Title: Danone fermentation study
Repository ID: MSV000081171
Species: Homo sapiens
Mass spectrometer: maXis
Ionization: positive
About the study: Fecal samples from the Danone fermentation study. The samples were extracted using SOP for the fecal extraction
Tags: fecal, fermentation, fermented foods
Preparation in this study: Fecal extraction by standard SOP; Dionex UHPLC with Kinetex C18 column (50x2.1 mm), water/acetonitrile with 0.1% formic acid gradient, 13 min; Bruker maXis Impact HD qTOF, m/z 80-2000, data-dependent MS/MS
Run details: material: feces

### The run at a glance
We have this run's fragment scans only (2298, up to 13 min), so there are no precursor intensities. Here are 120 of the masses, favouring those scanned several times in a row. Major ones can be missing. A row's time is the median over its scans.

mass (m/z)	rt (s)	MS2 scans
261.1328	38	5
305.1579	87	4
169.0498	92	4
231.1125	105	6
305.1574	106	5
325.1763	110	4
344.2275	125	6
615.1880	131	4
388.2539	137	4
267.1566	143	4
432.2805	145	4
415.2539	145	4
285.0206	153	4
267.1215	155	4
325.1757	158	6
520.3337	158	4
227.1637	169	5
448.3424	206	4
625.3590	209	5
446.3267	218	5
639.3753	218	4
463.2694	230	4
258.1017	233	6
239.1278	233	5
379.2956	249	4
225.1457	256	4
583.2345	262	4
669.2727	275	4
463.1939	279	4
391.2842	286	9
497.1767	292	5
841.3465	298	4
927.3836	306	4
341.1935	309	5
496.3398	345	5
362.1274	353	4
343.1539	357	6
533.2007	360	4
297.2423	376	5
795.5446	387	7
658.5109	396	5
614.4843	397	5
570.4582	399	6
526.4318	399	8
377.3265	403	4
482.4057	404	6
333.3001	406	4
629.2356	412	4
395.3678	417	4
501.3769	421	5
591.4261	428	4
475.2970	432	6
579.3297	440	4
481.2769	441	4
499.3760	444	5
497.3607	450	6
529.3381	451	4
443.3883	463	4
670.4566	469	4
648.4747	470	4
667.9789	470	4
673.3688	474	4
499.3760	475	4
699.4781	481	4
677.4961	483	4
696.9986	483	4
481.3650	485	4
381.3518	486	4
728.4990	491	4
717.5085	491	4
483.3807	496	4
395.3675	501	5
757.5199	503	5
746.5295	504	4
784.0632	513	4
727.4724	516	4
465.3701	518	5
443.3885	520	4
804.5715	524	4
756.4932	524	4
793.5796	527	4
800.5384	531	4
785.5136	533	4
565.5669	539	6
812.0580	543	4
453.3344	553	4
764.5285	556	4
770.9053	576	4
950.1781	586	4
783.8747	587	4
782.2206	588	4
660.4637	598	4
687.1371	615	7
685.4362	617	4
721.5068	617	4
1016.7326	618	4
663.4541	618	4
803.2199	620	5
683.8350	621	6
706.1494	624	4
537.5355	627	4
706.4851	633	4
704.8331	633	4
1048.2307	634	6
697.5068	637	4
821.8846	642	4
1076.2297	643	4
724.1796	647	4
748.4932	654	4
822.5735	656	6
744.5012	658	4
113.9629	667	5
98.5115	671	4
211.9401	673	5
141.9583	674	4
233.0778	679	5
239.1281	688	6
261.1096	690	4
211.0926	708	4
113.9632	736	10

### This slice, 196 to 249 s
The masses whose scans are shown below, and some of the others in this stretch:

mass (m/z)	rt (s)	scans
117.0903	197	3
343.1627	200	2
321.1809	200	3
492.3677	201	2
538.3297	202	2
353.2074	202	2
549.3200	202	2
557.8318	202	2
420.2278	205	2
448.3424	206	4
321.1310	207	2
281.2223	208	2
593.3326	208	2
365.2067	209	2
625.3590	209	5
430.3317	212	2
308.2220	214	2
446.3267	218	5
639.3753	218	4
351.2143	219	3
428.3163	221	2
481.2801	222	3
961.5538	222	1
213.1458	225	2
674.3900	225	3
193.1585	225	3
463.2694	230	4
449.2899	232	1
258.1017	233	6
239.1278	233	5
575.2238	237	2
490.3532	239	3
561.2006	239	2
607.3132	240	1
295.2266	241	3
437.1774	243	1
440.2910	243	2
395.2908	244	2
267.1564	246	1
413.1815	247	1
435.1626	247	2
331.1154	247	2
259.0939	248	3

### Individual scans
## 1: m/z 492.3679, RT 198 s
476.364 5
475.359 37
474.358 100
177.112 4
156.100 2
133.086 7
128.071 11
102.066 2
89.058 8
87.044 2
Likely formula C29H49NO5 ([M+H]+, ion C29H50NO5+).

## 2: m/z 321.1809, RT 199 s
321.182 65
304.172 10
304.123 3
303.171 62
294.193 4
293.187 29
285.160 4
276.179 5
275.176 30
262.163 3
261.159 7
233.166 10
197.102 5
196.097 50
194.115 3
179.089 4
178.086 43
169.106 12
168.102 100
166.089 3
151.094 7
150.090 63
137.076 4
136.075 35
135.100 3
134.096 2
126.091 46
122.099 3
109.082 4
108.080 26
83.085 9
Small ions: 168.102 C9H14NO2+, 136.075 C8H10NO+, 126.091 C7H12NO+. Possible markers: 136.075 (tyrosine immonium). Formula: undetermined. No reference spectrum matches.

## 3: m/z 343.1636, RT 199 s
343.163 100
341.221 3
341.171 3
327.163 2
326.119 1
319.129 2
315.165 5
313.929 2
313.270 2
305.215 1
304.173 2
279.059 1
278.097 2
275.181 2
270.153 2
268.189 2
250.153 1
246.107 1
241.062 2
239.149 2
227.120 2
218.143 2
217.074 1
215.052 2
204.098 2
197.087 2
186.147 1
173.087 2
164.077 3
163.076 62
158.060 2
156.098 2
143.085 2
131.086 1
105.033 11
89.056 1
Ion formula probably C17H24N2NaO4+. This scan alone may not settle the call.
Peaks: 105.033 = C7H5O+; 163.076 = C10H11O2+; 343.163 = precursor

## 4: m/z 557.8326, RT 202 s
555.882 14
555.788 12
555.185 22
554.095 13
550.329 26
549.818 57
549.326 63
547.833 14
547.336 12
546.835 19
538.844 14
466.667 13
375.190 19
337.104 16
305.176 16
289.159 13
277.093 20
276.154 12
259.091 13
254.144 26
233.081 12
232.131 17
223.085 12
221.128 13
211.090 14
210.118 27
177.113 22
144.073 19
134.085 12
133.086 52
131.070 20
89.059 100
Small ions: 133.086 C6H13O3+, 131.070 C6H11O3+. Possible markers: 133.086 (polyethylene glycol unit). Formula: undetermined. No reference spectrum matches.

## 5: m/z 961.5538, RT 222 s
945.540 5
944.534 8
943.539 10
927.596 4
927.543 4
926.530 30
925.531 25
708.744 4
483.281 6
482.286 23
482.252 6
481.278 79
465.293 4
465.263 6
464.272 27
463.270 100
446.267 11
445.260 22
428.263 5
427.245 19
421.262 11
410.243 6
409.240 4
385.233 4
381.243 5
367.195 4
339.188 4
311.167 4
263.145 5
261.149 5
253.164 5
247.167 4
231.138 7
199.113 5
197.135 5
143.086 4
Ion formula probably C52H81O16+.

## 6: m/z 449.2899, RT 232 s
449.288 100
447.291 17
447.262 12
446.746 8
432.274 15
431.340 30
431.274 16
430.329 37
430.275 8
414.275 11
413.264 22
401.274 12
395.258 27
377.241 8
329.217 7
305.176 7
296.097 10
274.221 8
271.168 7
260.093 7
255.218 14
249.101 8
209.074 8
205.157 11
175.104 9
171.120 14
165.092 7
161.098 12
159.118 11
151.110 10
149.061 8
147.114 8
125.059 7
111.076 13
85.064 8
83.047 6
Ion formula probably C26H41O6+.

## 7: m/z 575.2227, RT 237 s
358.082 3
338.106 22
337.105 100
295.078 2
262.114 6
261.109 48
Ion formula probably C31H36NaO9+.
Peaks: 261.109 = C13H18NaO4+; 337.105 = C20H17O5+

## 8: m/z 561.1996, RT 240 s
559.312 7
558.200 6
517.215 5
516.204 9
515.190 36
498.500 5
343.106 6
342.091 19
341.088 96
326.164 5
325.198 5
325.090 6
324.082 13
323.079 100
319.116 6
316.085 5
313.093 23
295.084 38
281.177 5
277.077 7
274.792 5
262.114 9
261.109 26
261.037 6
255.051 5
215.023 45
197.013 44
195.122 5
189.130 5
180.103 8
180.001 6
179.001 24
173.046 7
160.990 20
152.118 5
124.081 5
Ion formula probably C29H29F4N2O5+. This scan alone may not settle the call.
Peaks: 180.103 = C7H15FNO3+; 195.122 = C8H19O5+; 261.037 = C11H8F3O4+; 261.109 = C13H16F3O2+; 277.077 = C17H10FN2O+; 313.093 = C12H15F4NO4+•; 319.116 = C12H19F4O5+; 341.088 = C19H12F3N2O+; 343.106 = C16H15F4N2O2+; 515.190 = C28H28F3NO5+•

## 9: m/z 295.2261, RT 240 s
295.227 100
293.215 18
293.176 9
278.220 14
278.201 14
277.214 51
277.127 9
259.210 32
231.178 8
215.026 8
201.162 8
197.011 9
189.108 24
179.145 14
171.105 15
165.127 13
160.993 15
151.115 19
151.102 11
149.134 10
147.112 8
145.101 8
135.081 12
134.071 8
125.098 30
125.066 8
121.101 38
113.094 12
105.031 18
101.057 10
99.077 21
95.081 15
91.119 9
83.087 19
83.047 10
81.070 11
Composition C18H31O3+; not identified further. This scan alone may not settle the call.

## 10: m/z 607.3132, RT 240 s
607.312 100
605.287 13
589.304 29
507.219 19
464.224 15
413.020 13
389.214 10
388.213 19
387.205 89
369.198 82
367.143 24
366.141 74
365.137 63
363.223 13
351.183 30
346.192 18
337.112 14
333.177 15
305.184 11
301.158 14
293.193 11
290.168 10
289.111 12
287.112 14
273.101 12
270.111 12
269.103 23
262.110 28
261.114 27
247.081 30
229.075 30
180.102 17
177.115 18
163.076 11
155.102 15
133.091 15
Likely formula C33H42N4O7 ([M+H]+, ion C33H43N4O7+). This scan alone may not settle the call.
Peaks: 163.076 = C10H11O2+; 180.102 = C10H14NO2+; 229.075 = C16H9N2+; 261.114 = C18H15NO+•; 262.110 = C17H14N2O+•; 269.103 = C14H13N4O2+; 270.111 = C16H16NO3+; 273.101 = C18H13N2O+; 287.112 = C13H19O7+; 301.158 = C22H21O+; 346.192 = C24H26O2+•; 351.183 = C22H25NO3+•; 363.223 = C15H31N4O6+; 365.137 = C22H21O5+; 366.141 = C17H22N2O7+•; 387.205 = C25H27N2O2+; 388.213 = C25H28N2O2+•; 389.214 = C17H31N3O7+•; 607.312 = precursor

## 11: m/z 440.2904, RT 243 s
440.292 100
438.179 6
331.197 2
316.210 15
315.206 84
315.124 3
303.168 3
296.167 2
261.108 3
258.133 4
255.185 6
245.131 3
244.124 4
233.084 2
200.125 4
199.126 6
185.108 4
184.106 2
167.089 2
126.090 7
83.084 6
Likely formula C26H37N3O3 ([M+H]+, ion C26H38N3O3+). This scan alone may not settle the call.
Peaks: 83.084 = C6H11+; 126.090 = C7H12NO+; 255.185 = C17H23N2+; 315.206 = C19H27N2O2+

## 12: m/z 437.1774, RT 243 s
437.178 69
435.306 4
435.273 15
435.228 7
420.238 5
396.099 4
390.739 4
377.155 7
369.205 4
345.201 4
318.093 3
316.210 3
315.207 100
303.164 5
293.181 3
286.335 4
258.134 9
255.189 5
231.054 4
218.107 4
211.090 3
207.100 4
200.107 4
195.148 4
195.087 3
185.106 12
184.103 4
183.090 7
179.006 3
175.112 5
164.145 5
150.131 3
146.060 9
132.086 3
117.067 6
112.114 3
Ion formula probably C20H30NaO9+. This scan alone may not settle the call. Much of the strong signal is not assigned to this ion.

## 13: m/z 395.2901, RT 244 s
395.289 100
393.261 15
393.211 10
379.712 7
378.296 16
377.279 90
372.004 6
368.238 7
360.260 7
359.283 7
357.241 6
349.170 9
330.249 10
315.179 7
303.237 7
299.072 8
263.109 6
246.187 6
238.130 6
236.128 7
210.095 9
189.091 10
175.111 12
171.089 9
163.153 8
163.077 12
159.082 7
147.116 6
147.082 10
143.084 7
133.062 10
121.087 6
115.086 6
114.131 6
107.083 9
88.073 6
Ion formula probably C22H39N2O4+.
Peaks: 115.086 = C5H11N2O+; 143.084 = C11H11+; 147.116 = C11H15+; 175.111 = C12H15O+; 189.091 = C12H13O2+; 236.128 = C13H18NO3+; 377.279 = C22H37N2O3+; 395.289 = precursor

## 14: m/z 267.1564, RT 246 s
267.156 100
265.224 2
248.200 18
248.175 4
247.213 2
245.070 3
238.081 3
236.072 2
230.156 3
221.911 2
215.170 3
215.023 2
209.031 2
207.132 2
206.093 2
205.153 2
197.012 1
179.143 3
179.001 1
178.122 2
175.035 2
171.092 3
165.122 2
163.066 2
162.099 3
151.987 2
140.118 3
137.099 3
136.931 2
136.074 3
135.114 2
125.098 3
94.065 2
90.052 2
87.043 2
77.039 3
Mass differences fit C5H8O4 to 135.114. Small ions: 140.118 C7H14N3+. Formula: undetermined. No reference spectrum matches.

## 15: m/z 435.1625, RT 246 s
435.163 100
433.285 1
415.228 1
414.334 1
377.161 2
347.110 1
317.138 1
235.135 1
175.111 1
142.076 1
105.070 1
Ion formula probably C20H28NaO9+. This scan alone may not settle the call.

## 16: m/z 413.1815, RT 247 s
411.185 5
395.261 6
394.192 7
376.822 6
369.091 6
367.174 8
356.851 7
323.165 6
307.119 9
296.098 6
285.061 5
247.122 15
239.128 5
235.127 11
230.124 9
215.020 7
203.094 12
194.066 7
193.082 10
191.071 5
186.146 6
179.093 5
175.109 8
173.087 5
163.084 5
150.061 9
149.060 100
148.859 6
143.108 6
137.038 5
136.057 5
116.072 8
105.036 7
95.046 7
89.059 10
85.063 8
Ion formula probably C21H25N4O5+.
Peaks: 149.060 = C9H9O2+; 193.082 = C6H13N2O5+; 203.094 = C12H13NO2+•; 235.127 = C9H19N2O5+; 247.122 = C17H15N2+; 285.061 = C13H9N4O4+; 307.119 = C17H15N4O2+

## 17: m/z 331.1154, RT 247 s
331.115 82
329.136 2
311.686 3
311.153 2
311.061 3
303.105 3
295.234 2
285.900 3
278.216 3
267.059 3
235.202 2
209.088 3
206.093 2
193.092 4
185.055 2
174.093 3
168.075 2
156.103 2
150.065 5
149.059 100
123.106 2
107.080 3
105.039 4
Ion formula probably C16H20NaO6+.
Peaks: 149.059 = C9H9O2+; 331.115 = precursor

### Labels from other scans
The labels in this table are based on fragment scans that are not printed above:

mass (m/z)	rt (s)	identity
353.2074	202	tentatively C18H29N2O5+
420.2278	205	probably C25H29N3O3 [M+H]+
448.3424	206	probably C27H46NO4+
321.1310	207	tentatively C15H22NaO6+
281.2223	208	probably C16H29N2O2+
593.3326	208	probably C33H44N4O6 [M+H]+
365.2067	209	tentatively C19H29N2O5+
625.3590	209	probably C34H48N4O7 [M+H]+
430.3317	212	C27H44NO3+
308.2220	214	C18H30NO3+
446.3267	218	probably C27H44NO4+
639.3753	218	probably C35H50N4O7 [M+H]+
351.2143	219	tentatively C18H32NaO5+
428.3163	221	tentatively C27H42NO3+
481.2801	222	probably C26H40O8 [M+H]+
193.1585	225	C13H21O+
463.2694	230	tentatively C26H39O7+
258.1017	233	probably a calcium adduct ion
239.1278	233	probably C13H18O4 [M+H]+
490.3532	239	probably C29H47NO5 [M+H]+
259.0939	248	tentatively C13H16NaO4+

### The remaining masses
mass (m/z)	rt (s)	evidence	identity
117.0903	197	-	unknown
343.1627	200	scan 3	tentatively C17H24N2NaO4+
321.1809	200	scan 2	unknown
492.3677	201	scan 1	probably C29H49NO5 [M+H]+
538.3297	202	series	likely a PEG-type polymer or detergent, one of a series 44.026 Da apart in neutral mass
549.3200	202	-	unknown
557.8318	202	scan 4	unknown
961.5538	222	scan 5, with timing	probably [2M+H]+ of the molecule that gives 481.2801 (C26H40O8)
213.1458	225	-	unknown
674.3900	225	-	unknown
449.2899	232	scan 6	tentatively C26H41O6+
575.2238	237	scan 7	tentatively C31H36NaO9+
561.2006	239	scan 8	tentatively C29H29F4N2O5+
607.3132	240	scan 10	probably C33H42N4O7 [M+H]+
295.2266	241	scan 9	probably C18H31O3+
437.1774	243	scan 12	tentatively C20H30NaO9+ (the spectrum may be mixed)
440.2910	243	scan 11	probably C26H37N3O3 [M+H]+
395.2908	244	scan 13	tentatively C22H39N2O4+
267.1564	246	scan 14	unknown
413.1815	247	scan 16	tentatively C21H25N4O5+
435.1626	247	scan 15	tentatively C20H28NaO9+
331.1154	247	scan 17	tentatively C16H20NaO6+

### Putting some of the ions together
- At 222 s, 2 masses probably come from one molecule, C26H40O8: 481.2801 [M+H]+ and 961.5538 [2M+H]+.